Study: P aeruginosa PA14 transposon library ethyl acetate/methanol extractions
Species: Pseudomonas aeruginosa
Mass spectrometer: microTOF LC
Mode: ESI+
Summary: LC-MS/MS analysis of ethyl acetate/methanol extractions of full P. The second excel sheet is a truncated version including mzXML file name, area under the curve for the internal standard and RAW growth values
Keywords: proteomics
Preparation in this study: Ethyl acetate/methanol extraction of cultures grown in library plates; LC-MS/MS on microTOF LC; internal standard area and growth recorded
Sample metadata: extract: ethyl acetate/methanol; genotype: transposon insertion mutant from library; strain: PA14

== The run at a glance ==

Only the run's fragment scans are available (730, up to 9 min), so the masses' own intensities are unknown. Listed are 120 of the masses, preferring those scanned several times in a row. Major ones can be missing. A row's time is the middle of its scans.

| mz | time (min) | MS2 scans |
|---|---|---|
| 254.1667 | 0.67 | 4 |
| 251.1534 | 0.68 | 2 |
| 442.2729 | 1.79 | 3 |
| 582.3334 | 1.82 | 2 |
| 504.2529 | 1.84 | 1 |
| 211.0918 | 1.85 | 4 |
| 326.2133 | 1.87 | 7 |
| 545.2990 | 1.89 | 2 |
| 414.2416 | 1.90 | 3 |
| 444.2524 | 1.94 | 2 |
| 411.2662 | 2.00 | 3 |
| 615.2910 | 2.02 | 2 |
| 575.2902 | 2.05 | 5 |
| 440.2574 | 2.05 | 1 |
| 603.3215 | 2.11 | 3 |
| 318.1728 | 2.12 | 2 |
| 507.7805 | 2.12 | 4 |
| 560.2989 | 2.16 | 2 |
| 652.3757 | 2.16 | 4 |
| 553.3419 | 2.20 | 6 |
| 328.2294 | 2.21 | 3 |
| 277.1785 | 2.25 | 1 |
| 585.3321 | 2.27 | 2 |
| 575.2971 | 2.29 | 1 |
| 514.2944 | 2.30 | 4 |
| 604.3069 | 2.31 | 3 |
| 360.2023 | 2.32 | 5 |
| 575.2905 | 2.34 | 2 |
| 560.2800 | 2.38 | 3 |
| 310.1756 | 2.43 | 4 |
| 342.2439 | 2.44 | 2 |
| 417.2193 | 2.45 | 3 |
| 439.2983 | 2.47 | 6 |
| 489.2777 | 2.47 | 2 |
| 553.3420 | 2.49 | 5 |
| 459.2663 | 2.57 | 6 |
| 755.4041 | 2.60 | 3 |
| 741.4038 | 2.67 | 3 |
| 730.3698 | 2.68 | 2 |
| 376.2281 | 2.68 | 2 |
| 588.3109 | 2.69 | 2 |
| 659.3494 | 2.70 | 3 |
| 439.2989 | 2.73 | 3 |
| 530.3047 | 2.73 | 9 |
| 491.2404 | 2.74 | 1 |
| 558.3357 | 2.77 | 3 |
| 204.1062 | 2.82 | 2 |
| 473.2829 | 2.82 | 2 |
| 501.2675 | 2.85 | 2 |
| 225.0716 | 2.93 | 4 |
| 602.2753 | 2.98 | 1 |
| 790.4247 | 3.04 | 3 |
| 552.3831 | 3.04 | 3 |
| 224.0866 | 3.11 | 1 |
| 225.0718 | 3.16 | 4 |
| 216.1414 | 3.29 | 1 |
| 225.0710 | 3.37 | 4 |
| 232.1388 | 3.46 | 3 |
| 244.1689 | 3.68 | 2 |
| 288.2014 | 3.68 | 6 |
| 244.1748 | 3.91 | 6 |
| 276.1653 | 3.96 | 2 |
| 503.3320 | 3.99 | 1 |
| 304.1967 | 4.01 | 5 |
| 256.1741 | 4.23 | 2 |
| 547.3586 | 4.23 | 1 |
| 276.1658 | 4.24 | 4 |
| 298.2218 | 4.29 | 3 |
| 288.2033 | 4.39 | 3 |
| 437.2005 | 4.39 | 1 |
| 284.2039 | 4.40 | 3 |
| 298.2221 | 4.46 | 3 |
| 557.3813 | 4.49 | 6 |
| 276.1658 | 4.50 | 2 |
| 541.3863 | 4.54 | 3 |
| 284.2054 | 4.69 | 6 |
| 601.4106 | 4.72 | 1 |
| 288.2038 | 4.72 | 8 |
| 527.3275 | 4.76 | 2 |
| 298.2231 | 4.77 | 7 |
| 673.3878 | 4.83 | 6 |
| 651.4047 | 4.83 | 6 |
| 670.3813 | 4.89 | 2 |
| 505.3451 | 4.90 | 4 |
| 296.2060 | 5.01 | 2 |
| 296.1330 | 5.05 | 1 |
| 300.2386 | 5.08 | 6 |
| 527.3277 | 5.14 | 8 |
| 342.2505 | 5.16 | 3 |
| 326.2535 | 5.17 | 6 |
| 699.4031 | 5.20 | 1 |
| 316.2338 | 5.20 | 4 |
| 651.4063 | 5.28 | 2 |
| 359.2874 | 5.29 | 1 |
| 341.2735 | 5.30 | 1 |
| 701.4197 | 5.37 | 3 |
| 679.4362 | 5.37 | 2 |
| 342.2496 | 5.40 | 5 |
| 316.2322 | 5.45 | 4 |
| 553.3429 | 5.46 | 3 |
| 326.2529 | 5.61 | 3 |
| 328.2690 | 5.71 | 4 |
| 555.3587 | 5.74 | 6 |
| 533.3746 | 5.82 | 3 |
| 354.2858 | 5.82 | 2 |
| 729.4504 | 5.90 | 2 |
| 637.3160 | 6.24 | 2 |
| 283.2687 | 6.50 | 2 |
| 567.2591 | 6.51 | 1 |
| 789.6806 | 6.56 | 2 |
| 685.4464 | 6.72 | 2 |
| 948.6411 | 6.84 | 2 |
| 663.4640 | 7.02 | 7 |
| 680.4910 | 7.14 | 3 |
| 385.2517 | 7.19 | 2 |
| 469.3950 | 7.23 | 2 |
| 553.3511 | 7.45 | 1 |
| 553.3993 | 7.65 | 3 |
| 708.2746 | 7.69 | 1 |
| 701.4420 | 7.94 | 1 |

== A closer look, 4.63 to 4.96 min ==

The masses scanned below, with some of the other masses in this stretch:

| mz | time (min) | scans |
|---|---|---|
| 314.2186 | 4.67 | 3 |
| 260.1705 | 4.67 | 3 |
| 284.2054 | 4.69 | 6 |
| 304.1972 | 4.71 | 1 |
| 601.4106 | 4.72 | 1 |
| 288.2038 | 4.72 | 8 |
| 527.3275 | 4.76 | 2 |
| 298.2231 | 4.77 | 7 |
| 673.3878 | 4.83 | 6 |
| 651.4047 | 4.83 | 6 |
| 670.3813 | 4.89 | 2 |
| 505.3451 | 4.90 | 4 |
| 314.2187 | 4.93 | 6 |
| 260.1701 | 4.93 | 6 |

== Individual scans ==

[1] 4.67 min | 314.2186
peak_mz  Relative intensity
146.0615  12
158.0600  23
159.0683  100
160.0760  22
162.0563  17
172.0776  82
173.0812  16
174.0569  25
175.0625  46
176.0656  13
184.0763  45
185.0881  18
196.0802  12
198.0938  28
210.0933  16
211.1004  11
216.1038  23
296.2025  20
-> Reads as calcium adduct ion (CaC17H33NNa+).

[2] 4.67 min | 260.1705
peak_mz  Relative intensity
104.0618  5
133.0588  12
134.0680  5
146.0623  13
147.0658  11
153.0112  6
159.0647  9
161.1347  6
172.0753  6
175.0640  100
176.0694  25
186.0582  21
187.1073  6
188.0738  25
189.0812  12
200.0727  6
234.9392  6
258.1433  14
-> Reads as calcium adduct ion (CaC15H26N+). A better scan would help confirm this.

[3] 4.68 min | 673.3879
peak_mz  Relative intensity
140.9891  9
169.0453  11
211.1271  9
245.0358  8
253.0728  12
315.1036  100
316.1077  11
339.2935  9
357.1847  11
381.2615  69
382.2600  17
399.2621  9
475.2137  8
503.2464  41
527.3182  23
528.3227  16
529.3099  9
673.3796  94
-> [M+Na]+ of C32H58O13; a weak lead is Rha-Rha-C10-C10, CCCCCCCC(CC(=O)O)OC(=O)CC(CCCCCCC)OC1OC(C)C(O)C(O)C1OC1OC(C)C(O)C(O)C1O or something close to it.
Peak assignments: 169.0453 = C6H10NaO4+ | 253.0728 = C12H13O6+ | 399.2621 = C18H39O9+ | 527.3182 = C26H48NaO9+ | 673.3796 = precursor

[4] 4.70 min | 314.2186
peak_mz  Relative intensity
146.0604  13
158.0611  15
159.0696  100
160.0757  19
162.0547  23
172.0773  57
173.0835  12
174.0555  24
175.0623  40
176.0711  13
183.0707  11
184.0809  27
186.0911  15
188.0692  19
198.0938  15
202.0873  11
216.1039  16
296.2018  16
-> Reads as calcium adduct ion (CaC17H33NNa+).

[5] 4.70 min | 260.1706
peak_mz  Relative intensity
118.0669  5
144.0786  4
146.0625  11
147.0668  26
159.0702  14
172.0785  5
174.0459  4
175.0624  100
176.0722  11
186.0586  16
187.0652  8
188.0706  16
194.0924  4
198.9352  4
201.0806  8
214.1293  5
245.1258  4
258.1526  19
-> Reads as calcium adduct ion (CaC15H26N+). A better scan would help confirm this.

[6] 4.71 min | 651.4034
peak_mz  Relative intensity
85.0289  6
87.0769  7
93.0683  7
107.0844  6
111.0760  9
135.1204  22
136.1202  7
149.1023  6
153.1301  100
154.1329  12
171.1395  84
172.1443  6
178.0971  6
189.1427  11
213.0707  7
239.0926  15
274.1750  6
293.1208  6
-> Appears at about the same time as scan 3, and the two masses fit one molecule, C32H58O13, as [M+Na]+ there and [M+H]+ here. So this ion is probably C32H59O13+.

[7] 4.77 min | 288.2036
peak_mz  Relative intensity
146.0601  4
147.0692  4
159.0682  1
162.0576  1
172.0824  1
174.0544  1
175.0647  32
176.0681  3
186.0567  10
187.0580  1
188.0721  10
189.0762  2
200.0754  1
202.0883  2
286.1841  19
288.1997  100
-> Reads as calcium adduct ion (CaC17H30N+).

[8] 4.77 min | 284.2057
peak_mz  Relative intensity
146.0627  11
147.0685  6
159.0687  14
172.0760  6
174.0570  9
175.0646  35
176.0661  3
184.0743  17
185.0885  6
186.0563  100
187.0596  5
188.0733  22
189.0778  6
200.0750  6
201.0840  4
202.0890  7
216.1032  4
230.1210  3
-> Reads as calcium adduct ion (CaC15H32O2+). A better scan would help confirm this.

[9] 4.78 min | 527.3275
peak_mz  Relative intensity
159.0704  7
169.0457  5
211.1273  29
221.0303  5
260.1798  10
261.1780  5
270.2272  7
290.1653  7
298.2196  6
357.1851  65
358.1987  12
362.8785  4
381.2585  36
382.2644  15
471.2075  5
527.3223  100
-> Likely Rha-C10-C10, CCCCCCCC(CC(=O)O)OC(=O)CC(CCCCCCC)OC1OC(C)C(O)C(O)C1O or a close isomer (C26H48O9, [M+Na]+). Class: Fatty Acyls.
Peak assignments: 169.0457 = C6H10NaO4+ | 221.0303 = C7H9O8+ | 357.1851 = C16H30NaO7+ | 381.2585 = C20H38NaO5+ | 527.3223 = precursor

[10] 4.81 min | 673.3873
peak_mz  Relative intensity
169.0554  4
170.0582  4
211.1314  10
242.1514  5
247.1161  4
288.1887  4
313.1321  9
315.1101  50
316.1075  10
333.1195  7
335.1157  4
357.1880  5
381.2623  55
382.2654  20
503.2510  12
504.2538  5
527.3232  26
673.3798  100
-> [M+Na]+ of C32H58O13; a weak lead is Rha-Rha-C10-C10, CCCCCCCC(CC(=O)O)OC(=O)CC(CCCCCCC)OC1OC(C)C(O)C(O)C1OC1OC(C)C(O)C(O)C1O or something close to it. Class: Fatty Acyls.
Peak assignments: 315.1101 = C14H19O8+ | 333.1195 = C14H21O9+ | 673.3798 = precursor

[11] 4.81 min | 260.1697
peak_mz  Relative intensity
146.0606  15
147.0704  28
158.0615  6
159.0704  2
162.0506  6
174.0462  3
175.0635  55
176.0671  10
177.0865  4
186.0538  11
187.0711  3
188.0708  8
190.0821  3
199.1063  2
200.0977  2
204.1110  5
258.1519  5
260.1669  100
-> Reads as calcium adduct ion (CaC15H26N+). A better scan would help confirm this.

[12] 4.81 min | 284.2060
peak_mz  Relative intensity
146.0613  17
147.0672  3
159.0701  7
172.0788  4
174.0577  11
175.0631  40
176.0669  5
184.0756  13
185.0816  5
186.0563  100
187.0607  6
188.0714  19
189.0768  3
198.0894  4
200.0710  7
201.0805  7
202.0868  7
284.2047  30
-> Reads as calcium adduct ion (CaC15H32O2+). A better scan would help confirm this.

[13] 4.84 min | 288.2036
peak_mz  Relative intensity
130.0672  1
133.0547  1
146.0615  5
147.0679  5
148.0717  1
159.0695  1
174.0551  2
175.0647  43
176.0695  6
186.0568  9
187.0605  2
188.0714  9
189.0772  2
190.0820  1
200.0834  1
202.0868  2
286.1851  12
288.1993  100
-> Reads as calcium adduct ion (CaC17H30N+).

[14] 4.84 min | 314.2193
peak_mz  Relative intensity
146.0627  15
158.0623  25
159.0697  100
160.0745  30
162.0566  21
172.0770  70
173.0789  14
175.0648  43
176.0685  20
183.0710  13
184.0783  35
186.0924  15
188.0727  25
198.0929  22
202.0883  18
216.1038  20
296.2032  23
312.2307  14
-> Reads as calcium adduct ion (CaC17H33NNa+).

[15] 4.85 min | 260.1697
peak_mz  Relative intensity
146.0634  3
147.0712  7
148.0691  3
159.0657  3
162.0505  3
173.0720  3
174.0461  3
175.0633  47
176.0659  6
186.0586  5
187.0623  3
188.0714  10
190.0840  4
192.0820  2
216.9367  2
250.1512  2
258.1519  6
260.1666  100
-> Reads as calcium adduct ion (CaC15H26N+). A better scan would help confirm this.

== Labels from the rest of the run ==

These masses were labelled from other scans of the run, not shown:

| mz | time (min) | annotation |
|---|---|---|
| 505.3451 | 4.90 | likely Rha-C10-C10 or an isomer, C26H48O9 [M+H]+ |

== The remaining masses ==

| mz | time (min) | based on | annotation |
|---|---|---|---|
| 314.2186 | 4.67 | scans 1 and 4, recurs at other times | probably a calcium adduct ion (perhaps background, or a peak's tail) |
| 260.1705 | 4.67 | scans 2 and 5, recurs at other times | probably a calcium adduct ion (perhaps background, or a peak's tail) |
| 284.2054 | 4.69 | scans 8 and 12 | probably a calcium adduct ion |
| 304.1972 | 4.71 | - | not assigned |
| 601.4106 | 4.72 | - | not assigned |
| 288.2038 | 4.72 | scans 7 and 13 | probably a calcium adduct ion |
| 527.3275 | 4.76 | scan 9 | likely Rha-C10-C10 or an isomer, C26H48O9 [M+Na]+ |
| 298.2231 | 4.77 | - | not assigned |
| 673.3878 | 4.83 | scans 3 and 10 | tentatively Rha-Rha-C10-C10 or an isomer, C32H58O13 [M+Na]+ |
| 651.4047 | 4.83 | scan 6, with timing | probably [M+H]+ of the molecule that gives 673.3878 (tentatively Rha-Rha-C10-C10 or an isomer) |
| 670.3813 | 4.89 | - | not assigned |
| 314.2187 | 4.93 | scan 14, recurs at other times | probably a calcium adduct ion (perhaps background, or a peak's tail) |
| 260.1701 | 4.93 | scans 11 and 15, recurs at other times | probably a calcium adduct ion (perhaps background, or a peak's tail) |

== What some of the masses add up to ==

- At 4.83 min, 2 masses probably come from one molecule, tentatively Rha-Rha-C10-C10 or an isomer (C32H58O13): 673.3878 [M+Na]+ and 651.4047 [M+H]+.